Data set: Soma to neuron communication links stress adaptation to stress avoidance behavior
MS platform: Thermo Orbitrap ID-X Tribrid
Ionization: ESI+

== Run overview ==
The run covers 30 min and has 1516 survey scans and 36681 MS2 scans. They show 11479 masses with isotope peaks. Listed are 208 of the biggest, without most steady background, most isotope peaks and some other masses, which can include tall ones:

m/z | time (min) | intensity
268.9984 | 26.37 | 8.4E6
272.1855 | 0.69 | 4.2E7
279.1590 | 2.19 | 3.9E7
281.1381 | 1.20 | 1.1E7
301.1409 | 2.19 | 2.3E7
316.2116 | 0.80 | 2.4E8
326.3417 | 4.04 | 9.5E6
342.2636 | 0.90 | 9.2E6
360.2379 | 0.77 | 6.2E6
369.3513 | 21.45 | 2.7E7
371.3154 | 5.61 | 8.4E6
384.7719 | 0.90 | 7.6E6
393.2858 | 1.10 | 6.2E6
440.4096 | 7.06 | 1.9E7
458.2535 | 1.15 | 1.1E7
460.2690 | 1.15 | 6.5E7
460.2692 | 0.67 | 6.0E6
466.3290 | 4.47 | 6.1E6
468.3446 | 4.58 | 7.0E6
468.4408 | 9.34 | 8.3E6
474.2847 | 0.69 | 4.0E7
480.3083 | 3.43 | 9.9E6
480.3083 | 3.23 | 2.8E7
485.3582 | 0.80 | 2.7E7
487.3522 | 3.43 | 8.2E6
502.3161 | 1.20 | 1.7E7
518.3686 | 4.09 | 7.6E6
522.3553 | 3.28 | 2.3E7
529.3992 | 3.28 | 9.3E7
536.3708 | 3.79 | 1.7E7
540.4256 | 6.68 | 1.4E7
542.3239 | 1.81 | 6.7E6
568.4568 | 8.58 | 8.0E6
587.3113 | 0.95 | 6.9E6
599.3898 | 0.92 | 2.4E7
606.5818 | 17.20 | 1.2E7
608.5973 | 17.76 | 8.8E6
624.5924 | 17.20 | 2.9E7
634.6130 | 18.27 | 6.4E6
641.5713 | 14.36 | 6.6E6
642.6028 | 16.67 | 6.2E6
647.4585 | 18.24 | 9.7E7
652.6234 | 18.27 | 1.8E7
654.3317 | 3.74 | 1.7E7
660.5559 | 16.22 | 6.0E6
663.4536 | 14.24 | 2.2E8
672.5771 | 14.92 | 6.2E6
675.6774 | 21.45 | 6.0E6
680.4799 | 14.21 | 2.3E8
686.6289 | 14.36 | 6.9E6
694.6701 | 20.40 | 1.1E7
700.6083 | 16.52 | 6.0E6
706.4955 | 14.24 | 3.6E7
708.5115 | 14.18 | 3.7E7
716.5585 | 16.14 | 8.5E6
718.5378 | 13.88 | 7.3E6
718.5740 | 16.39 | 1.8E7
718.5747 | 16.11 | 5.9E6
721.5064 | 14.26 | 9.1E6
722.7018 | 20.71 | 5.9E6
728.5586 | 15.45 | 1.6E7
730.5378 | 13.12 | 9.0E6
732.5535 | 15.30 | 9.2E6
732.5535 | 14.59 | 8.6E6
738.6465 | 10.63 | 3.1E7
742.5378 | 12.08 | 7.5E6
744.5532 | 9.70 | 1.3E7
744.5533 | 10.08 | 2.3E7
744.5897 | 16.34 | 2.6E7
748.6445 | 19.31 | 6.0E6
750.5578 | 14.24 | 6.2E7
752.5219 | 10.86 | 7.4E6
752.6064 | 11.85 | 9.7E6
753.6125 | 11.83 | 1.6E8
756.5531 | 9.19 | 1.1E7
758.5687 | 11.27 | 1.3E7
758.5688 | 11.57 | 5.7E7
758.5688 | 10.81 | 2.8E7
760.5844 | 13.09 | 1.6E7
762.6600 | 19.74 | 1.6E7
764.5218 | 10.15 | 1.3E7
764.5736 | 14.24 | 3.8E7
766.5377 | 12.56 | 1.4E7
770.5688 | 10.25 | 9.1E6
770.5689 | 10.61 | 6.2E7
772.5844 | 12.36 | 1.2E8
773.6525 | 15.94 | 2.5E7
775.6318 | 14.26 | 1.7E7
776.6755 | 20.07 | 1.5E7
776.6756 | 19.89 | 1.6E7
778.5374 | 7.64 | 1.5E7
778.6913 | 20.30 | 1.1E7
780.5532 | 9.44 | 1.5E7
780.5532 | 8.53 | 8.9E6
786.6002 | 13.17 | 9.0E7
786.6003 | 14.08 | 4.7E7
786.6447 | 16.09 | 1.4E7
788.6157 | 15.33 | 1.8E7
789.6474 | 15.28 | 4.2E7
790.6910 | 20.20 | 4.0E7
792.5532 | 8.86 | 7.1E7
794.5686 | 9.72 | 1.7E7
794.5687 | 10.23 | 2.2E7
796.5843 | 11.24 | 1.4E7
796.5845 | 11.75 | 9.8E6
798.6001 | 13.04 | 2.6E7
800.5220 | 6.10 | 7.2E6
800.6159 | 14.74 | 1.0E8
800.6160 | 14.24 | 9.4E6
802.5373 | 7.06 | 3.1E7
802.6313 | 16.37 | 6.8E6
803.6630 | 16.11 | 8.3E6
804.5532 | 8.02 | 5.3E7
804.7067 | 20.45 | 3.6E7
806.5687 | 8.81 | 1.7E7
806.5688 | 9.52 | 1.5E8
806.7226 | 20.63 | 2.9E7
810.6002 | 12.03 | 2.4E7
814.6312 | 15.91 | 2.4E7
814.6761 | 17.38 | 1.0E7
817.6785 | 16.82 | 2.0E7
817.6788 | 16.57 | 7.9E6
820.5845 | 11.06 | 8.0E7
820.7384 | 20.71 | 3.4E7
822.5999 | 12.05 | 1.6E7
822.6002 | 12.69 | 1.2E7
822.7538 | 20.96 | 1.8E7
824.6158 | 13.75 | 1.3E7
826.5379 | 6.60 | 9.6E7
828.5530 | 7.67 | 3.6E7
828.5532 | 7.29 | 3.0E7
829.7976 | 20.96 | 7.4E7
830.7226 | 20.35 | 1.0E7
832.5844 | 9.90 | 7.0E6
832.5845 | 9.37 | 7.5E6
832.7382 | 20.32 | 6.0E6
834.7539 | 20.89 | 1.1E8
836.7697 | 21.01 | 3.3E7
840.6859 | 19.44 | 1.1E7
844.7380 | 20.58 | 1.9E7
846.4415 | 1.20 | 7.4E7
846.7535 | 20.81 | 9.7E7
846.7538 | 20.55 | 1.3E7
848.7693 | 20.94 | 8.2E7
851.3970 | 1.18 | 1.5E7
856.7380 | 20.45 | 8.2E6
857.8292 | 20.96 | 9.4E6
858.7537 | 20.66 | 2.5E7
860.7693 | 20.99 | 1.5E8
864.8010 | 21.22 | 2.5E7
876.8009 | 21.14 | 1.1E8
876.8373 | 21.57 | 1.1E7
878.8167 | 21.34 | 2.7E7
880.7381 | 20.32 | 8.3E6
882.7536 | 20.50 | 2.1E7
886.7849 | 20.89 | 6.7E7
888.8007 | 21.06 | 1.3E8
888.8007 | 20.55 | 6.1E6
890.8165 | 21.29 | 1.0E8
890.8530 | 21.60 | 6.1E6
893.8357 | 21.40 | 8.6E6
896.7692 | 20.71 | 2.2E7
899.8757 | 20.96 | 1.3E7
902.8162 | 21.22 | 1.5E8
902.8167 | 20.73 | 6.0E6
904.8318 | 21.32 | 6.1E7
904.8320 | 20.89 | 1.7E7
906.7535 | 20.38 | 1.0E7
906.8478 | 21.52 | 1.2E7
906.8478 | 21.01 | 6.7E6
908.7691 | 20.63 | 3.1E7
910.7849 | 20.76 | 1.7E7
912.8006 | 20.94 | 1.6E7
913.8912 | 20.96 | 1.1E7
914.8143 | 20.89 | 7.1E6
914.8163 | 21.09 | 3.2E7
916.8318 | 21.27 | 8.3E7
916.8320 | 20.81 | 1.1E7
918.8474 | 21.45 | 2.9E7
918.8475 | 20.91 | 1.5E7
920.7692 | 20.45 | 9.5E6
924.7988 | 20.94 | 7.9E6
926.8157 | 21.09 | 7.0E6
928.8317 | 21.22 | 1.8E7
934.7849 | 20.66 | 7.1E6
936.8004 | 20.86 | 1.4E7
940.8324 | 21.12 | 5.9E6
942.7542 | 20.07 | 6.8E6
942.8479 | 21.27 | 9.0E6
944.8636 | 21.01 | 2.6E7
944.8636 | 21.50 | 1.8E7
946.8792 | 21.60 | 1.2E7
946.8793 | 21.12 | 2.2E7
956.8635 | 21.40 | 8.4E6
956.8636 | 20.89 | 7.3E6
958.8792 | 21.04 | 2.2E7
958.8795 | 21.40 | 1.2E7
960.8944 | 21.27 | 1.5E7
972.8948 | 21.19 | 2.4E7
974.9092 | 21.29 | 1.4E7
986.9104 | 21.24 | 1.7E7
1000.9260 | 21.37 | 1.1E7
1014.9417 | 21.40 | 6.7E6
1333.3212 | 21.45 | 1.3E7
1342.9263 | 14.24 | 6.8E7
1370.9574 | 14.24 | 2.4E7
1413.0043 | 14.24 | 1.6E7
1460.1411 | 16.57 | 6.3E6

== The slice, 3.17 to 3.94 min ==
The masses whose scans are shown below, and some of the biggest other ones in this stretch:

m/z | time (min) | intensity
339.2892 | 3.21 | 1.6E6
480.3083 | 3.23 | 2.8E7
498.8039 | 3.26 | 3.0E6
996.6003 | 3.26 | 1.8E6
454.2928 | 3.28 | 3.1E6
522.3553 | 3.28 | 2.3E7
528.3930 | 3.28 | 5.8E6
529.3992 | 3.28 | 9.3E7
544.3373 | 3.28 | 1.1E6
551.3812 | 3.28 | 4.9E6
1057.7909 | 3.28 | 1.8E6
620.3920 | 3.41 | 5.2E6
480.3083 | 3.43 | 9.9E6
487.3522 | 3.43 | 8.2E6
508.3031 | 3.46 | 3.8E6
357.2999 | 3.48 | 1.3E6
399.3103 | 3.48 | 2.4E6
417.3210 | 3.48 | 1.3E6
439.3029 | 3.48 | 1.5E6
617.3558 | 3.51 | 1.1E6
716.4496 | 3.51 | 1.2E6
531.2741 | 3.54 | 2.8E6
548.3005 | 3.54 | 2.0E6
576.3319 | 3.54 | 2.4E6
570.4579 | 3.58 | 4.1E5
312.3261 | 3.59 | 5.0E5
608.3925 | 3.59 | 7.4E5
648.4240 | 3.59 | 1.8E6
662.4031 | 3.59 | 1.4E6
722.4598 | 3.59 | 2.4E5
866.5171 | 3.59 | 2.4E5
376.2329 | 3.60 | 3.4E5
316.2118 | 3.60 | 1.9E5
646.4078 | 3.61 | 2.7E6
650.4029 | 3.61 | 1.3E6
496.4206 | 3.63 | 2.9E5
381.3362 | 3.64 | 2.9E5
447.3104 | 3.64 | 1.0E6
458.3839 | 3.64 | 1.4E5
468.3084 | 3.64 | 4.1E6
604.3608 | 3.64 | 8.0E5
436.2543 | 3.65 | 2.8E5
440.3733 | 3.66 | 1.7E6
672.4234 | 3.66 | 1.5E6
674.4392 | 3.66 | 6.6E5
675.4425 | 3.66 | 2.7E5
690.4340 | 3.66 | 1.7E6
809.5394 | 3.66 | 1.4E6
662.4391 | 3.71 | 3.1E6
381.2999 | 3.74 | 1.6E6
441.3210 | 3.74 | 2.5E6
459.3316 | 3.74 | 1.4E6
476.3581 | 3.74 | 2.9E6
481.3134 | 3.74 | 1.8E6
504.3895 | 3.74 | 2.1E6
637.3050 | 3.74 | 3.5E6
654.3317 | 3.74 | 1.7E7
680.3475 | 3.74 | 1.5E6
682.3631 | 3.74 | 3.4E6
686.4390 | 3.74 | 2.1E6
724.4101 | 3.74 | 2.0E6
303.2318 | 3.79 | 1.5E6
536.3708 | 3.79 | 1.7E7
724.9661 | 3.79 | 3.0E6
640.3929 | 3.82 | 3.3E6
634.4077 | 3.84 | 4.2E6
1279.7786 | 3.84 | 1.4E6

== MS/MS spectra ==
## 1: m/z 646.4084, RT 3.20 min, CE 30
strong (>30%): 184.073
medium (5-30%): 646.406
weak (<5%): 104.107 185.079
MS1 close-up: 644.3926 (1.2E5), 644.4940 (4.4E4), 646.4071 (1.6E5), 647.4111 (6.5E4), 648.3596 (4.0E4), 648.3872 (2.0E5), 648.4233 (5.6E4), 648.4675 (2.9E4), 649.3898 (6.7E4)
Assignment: Ion formula probably C33H61NO9P+.
Peaks:
104.107 C5H14NO+
184.073 C5H15NO4P+
646.406 C33H61NO9P+ precursor

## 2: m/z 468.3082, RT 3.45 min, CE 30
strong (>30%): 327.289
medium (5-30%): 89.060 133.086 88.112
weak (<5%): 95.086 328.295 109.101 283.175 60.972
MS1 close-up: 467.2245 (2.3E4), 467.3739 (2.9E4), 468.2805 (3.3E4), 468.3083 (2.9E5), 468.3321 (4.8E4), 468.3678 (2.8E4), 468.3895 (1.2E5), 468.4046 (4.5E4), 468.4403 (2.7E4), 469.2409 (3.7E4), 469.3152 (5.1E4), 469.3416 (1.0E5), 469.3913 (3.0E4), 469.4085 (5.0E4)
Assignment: The ion is C22H47NO7P+. Likely class: Glycerophospholipids.
Peaks:
88.112 C5H14N+
89.060 C4H9O2+
95.086 C7H11+
109.101 C8H13+
133.086 C6H13O3+
327.289 C20H39O3+ (C2H8NO4P lost)

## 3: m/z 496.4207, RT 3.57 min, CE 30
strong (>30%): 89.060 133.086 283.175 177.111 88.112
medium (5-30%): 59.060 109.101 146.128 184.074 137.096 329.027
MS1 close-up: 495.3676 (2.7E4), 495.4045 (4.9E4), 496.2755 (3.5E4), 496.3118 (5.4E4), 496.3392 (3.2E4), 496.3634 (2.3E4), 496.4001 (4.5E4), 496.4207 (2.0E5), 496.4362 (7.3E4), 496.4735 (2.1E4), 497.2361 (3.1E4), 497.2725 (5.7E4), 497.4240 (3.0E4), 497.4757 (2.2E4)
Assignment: Ion formula probably C26H58NO7+. The spectrum may be mixed.
Peaks:
109.101 C8H13+
137.096 C9H13O+
283.175 C12H27O7+

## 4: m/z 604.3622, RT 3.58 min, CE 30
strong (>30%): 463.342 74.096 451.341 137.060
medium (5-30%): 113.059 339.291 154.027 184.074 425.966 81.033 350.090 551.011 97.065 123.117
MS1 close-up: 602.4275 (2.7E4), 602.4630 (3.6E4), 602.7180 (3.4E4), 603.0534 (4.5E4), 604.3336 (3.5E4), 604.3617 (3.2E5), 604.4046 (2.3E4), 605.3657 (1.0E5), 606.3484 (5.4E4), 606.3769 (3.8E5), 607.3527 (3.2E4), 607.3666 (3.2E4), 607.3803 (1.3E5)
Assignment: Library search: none. No formula scored well. Losses from the precursor: C2H8NO4P to 463.342. By mass alone: 113.059 C6H9O2+, 97.065 C6H9O+, 74.096 C4H12N+.

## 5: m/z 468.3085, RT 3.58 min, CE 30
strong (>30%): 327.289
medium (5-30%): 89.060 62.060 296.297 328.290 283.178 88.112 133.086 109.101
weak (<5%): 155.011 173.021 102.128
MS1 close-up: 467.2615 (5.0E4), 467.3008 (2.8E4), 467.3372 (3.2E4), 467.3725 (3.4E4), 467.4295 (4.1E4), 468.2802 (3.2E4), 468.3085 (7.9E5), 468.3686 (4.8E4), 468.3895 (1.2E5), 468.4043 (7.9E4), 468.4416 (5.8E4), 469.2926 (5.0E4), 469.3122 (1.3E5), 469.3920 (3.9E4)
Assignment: Level 3: LPE 17:0 | C22H46NO7P | [M+H]+.
Peaks:
62.060 C2H8NO+
88.112 C5H14N+
89.060 C4H9O2+
109.101 C8H13+
133.086 C6H13O3+
327.289 C20H39O3+ (C2H8NO4P lost)

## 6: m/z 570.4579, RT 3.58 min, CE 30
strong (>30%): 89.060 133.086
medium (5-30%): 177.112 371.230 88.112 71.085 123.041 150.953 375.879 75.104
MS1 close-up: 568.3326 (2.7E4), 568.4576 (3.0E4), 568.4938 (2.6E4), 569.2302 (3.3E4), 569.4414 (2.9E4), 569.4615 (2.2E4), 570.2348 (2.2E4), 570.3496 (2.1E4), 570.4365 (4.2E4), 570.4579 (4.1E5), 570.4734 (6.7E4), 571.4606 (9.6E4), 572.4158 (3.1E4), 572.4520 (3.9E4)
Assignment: C29H64NO9+; most likely C29H60O9 as [M+NH4]+. No structure assigned. Likely class: Organooxygen compounds.
Peaks:
71.085 C5H11+
89.060 C4H9O2+
133.086 C6H13O3+
177.112 C8H17O4+
Ranked candidates for C29H60O9 [M+NH4]+:
CCCCCCCCCCCC(C)OCCOCCOCCOCCOCCOCCOCCOCCO, p=26%
CCCCCCCCCCCCCOCCOCCOCCOCCOCCOCCOCCOCCO, p=14%
CCCCCCCCCCC(CC)OCCOCCOCCOCCOCCOCCOCCOCCO (in silico), p=4%
CCCCCCC(CCCCCC)OCCOCCOCCOCCOCCOCCOCCOCCO (in silico), p=3%
none of these, p=53%

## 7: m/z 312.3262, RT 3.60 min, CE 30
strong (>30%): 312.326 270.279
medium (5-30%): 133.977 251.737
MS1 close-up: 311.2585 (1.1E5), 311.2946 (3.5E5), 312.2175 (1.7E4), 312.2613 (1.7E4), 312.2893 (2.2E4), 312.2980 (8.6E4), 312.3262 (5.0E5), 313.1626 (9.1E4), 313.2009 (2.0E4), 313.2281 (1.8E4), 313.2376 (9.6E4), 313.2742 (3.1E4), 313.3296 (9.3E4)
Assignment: The ion is C20H42NO+.
Peaks:
270.279 C17H36NO+ (C3H6 lost)
312.326 C20H42NO+ precursor

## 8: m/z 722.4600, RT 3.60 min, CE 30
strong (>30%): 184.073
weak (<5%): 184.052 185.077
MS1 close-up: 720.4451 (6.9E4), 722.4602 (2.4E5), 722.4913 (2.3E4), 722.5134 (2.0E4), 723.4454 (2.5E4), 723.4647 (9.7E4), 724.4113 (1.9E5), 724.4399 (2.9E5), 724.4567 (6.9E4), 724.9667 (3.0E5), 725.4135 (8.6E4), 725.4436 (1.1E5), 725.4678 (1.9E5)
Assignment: A weak lead: PC 28:2;O3, C36H68NO11P, [M+H]+.
Peaks:
184.073 C5H15NO4P+

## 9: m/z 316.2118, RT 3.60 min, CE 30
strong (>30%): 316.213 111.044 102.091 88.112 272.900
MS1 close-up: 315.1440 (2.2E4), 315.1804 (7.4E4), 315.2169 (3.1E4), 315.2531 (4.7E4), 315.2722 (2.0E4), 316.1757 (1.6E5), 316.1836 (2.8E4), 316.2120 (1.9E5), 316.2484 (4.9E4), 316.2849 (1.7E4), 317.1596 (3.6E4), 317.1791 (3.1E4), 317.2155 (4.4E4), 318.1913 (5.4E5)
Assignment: Ion formula probably C16H30NO5+. The spectrum may be mixed.
Peaks:
88.112 C5H14N+
102.091 C5H12NO+
111.044 C6H7O2+
316.213 C16H30NO5+ precursor

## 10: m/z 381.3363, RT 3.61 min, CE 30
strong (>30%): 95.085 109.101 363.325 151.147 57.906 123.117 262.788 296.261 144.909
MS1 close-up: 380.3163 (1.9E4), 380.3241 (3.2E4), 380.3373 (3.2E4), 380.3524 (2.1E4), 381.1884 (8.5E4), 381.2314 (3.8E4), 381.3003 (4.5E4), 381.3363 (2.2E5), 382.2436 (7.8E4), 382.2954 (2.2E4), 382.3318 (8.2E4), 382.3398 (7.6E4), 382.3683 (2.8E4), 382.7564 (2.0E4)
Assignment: A weak lead: FA 24:2;O, C24H44O3, [M+H]+.
Peaks:
95.085 C7H11+
109.101 C8H13+
123.117 C9H15+
151.147 C11H19+
363.325 C24H43O2+ (H2O lost)

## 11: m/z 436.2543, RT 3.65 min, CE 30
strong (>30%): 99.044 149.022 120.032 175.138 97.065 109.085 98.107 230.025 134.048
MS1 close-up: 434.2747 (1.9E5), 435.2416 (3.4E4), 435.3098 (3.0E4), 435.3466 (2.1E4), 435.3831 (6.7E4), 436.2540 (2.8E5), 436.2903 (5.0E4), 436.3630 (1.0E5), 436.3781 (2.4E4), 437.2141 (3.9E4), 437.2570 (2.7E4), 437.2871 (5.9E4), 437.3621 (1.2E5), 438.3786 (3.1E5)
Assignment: Ion formula probably C20H38NO9+. The call may need more than this one scan. Some main peaks are unassigned, so the spectrum may be mixed.

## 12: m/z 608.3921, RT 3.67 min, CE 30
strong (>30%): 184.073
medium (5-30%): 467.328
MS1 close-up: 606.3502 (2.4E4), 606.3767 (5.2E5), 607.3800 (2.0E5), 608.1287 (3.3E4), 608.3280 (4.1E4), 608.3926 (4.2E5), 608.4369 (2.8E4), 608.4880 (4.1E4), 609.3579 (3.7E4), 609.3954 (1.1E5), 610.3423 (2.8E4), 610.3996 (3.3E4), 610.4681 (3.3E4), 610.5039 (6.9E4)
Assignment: The ion is C30H59NO9P+. Likely class: Glycerophospholipids.
Peaks:
184.073 C5H15NO4P+
467.328 C27H48O4P+

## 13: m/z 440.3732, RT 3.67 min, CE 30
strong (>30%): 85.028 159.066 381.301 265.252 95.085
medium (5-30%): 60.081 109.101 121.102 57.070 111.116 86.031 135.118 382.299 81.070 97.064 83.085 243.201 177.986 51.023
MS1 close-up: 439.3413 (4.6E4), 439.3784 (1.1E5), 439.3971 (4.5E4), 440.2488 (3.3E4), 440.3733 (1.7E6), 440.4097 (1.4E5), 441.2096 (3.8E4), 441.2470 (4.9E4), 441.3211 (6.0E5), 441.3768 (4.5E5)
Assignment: acylcarnitine; CAR 19:1; C26H49NO4; [M+H]+. The chain is known only by its carbons and double bonds.
Peaks:
51.023 C4H3+
57.070 C4H9+
60.081 C3H10N+
81.070 C6H9+
83.085 C6H11+
85.028 C4H5O2+
95.085 C7H11+
97.064 C6H9O+
109.101 C8H13+
111.116 C8H15+
121.102 C9H13+
135.118 C10H15+
159.066 C7H11O4+
265.252 C18H33O+ (C8H17NO3 lost)

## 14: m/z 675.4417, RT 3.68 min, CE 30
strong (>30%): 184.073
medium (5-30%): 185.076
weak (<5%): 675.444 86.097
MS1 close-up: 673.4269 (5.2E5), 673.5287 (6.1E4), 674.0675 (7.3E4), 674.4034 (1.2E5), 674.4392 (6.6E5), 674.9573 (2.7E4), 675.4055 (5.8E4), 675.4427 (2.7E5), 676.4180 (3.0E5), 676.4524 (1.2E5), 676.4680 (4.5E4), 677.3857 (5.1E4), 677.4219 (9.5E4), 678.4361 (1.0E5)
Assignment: Ion formula probably C35H65NO9P+. The selected precursor is its M+1 isotope peak.

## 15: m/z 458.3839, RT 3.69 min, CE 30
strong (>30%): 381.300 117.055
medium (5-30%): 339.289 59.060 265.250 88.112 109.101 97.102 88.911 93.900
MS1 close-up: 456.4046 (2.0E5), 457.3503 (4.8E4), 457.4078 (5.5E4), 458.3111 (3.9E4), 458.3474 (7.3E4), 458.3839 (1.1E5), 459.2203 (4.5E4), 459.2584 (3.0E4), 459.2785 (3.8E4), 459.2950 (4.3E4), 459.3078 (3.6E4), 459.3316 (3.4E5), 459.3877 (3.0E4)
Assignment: Ion formula probably C26H52NO5+.
Peaks:
97.102 C7H13+
109.101 C8H13+
117.055 C5H9O3+
339.289 C21H39O3+ (C5H13NO2 lost)
381.300 C23H41O4+

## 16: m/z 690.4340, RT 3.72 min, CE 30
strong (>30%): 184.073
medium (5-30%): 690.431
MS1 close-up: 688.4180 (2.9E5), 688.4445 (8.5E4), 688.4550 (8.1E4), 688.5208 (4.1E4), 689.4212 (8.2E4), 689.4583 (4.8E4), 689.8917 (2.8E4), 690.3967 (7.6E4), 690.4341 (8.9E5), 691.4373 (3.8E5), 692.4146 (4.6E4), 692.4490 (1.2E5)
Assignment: A weak lead: PS 29:2, C35H64NO10P, [M+H]+.
Peaks:
184.073 C5H15NO4P+
690.431 C35H65NO10P+ precursor

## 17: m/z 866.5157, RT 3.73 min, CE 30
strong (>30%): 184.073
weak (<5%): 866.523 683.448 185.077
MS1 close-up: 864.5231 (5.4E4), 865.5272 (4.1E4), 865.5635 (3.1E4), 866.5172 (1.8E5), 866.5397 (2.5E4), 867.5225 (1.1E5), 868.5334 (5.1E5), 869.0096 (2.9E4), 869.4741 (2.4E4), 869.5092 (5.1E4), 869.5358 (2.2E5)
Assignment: Ion formula probably C46H77NO12P+.
Peaks:
184.073 C5H15NO4P+
866.523 C46H77NO12P+ precursor
Ranked candidates for C46H76NO12P [M+H]+:
CCC=CCC(O)C=CC=CC=CC=CC(O)C(O)CCCC(=O)OCC(COP(=O)([O-])OCC[N+](C)(C)C)OC(=O)CCCCCCCCc1oc(CCC)c(C)c1C, p=22%
CCC=CCC(O)C=CC=CC=CC=CC(O)C(O)CCCC(=O)OC(COC(=O)CCCCCCCCc1oc(CCC)c(C)c1C)COP(=O)([O-])OCC[N+](C)(C)C, p=20%
none of these, p=58%

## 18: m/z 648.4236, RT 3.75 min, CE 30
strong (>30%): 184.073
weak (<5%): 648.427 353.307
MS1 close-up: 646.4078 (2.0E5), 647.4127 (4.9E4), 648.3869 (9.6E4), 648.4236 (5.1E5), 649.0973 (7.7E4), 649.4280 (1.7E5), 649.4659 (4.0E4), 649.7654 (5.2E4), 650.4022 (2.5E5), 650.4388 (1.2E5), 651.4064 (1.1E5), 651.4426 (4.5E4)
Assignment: Ion formula probably C33H63NO9P+. Likely class: Glycerophospholipids. A better scan would help confirm this.
Peaks:
184.073 C5H15NO4P+
648.427 C33H63NO9P+ precursor

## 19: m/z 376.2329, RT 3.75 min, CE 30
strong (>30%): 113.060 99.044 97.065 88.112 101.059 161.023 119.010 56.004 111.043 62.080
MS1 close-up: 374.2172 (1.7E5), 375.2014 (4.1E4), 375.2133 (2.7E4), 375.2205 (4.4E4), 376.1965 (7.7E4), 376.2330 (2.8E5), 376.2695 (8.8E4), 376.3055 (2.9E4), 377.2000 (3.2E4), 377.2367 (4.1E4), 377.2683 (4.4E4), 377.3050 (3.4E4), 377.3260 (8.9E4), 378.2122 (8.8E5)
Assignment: Ion formula probably C18H34NO7+. A better scan would help confirm this.
Peaks:
88.112 C5H14N+
97.065 C6H9O+
99.044 C5H7O2+
101.059 C5H9O2+
113.060 C6H9O2+
161.023 C9H5O3+

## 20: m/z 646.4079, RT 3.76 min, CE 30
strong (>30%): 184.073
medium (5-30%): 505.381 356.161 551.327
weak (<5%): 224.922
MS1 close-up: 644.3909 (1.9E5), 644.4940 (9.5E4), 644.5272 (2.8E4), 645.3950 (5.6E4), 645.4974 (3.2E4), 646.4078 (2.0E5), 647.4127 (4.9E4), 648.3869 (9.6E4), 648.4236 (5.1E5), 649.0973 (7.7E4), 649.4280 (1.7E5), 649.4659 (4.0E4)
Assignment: Ion formula probably C33H61NO9P+.
Peaks:
184.073 C5H15NO4P+
356.161 C17H27NO5P+
505.381 C31H54O3P+ (C2H7NO6 lost)

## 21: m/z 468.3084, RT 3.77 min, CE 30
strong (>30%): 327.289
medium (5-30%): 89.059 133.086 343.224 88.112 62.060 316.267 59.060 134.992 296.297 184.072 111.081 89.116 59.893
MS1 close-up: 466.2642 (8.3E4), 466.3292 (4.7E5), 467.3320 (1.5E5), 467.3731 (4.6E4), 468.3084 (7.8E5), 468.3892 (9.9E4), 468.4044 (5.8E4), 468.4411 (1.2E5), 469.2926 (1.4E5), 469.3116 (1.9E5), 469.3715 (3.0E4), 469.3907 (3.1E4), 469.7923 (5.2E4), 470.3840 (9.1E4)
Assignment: The ion is C22H47NO7P+. Likely class: Glycerophospholipids.
Peaks:
62.060 C2H8NO+
88.112 C5H14N+
89.059 C4H9O2+
111.081 C7H11O+
133.086 C6H13O3+
327.289 C20H39O3+ (C2H8NO4P lost)
343.224 C15H36O6P+ (C7H11NO lost)

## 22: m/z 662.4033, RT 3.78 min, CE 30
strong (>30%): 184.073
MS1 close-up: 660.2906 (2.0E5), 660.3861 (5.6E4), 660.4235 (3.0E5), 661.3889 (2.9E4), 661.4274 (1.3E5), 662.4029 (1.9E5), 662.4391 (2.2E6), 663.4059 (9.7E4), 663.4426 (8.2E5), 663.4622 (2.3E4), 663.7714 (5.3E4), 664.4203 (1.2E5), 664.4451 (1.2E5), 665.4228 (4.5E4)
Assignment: C33H61NO10P+; most likely C33H60NO10P as [M+H]+. No structure assigned. Likely class: Glycerophospholipids. The spectrum may be mixed.
Peaks:
184.073 C5H15NO4P+

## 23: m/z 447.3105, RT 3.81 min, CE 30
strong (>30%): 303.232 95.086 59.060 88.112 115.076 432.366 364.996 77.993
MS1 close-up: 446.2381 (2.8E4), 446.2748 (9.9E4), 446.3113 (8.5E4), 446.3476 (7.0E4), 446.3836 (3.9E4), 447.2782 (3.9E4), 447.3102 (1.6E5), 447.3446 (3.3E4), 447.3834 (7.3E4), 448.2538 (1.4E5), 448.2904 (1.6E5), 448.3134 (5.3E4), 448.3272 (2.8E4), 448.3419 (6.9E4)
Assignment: Ion formula probably C27H43O5+. A better scan would help confirm this. The spectrum may be mixed.

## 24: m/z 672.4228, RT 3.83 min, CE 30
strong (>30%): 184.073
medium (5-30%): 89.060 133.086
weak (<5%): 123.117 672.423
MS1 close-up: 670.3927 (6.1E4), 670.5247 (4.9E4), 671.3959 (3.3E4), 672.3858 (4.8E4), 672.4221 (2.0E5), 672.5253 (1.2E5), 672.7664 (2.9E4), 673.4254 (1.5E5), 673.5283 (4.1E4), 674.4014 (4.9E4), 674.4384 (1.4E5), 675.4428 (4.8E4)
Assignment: C35H63NO9P+; most likely C35H62NO9P as [M+H]+. No structure assigned. Likely class: Glycerophospholipids.
Peaks:
184.073 C5H15NO4P+
672.423 C35H63NO9P+ precursor

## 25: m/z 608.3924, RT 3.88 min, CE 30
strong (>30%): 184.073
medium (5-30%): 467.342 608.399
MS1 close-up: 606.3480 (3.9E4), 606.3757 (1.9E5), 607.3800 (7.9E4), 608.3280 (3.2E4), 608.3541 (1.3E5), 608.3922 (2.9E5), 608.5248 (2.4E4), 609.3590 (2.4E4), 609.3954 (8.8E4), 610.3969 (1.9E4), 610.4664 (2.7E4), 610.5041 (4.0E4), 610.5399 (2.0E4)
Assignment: Likely the lipid PC 22:1;O (C30H59NO9P, [M]+).
Peaks:
184.073 C5H15NO4P+

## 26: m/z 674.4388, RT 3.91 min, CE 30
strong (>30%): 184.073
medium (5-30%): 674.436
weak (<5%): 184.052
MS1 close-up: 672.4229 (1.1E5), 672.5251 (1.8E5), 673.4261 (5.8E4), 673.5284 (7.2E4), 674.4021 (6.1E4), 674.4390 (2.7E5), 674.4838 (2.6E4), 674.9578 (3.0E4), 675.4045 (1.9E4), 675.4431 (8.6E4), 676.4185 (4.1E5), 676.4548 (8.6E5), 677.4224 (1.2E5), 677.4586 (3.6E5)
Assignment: A weak lead: PS O-29:3, C35H64NO9P, [M+H]+.
Peaks:
184.073 C5H15NO4P+
674.436 C35H65NO9P+ precursor

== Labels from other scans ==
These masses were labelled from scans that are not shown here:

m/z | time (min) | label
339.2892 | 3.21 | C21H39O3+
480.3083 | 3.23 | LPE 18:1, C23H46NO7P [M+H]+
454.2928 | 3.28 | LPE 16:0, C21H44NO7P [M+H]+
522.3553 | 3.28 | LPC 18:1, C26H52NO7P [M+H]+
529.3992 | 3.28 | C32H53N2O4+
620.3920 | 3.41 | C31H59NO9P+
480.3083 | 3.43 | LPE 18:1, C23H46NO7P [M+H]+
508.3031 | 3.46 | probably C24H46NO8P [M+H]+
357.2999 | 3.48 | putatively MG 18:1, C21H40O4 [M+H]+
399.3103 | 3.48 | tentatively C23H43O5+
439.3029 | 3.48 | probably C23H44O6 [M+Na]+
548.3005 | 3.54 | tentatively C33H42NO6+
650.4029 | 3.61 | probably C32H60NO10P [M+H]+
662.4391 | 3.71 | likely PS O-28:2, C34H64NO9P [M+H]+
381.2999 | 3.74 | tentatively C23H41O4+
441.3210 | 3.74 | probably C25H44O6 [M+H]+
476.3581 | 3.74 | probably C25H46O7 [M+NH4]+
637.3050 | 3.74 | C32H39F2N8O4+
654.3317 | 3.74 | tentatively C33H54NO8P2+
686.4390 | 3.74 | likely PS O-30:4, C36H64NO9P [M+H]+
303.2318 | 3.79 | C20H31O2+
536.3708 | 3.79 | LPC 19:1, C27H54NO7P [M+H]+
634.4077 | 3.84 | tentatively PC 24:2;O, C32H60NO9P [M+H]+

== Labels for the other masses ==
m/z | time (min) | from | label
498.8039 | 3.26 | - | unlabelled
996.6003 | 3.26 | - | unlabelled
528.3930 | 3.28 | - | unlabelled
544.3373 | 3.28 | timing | probably [M+Na]+ of the molecule that gives 522.3553 (LPC 18:1)
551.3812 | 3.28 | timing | probably [M+Na]+ of the molecule that gives 529.3992 (C32H52N2O4)
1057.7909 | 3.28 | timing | probably [2M+H]+ of the molecule that gives 529.3992 (C32H52N2O4)
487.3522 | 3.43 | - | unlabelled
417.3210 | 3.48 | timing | probably [M+H]+ of the molecule that gives 439.3029 (C23H44O6)
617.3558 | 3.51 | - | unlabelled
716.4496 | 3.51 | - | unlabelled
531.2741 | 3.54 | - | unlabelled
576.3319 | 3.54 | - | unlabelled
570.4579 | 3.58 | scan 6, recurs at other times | probably C29H60O9 [M+NH4]+ (perhaps background, or a peak's tail)
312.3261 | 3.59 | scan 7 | C20H42NO+
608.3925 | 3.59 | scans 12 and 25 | likely PC 22:1;O, C30H59NO9P [M]+
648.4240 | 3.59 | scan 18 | tentatively C33H63NO9P+
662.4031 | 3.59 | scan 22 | probably C33H60NO10P [M+H]+ (the spectrum may be mixed)
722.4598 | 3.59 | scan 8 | tentatively PC 28:2;O3, C36H68NO11P [M+H]+
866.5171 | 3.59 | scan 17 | tentatively C46H77NO12P+
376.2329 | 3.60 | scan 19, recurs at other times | tentatively C18H34NO7+ (perhaps background, or a peak's tail)
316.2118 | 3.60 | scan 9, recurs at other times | tentatively C16H30NO5+ (the spectrum may be mixed) (perhaps background, or a peak's tail)
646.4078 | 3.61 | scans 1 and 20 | tentatively C33H61NO9P+
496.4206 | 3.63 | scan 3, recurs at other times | tentatively C26H58NO7+ (the spectrum may be mixed) (perhaps background, or a peak's tail)
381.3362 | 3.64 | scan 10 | tentatively FA 24:2;O, C24H44O3 [M+H]+
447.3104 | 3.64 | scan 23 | tentatively C27H43O5+ (the spectrum may be mixed)
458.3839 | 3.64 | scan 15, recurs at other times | tentatively C26H52NO5+ (perhaps background, or a peak's tail)
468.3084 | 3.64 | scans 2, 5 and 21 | LPE 17:0, C22H46NO7P [M+H]+
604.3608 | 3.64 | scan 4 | unlabelled
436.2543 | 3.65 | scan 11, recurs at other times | tentatively C20H38NO9+ (the spectrum may be mixed) (perhaps background, or a peak's tail)
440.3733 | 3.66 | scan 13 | CAR 19:1, C26H49NO4 [M+H]+
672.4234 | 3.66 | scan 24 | probably C35H62NO9P [M+H]+
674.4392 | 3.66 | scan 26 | tentatively PS O-29:3, C35H64NO9P [M+H]+
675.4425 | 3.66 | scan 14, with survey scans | probably an isotope peak of 674.4392
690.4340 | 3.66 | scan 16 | tentatively PS 29:2, C35H64NO10P [M+H]+
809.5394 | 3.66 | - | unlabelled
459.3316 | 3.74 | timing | probably [M+H]+ of the molecule that gives 476.3581 (C25H46O7)
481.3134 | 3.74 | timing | probably [M+Na]+ of the molecule that gives 476.3581 (C25H46O7)
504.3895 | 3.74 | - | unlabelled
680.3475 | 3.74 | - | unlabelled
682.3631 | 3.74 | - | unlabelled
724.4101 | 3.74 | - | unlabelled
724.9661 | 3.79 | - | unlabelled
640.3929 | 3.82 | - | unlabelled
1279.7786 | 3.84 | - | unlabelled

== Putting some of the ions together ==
- At 3.28 min, 2 masses probably come from one molecule, LPC 18:1 (C26H52NO7P): 522.3553 [M+H]+ and 544.3373 [M+Na]+.
- At 3.28 min, 3 masses probably come from one molecule, C32H52N2O4: 529.3992 [M+H]+, 551.3812 [M+Na]+ and 1057.7909 [2M+H]+.
- At 3.48 min, 2 masses probably come from one molecule, C23H44O6: 439.3029 [M+Na]+ and 417.3210 [M+H]+.
- At 3.74 min, 3 masses probably come from one molecule, C25H46O7: 476.3581 [M+NH4]+, 459.3316 [M+H]+ and 481.3134 [M+Na]+.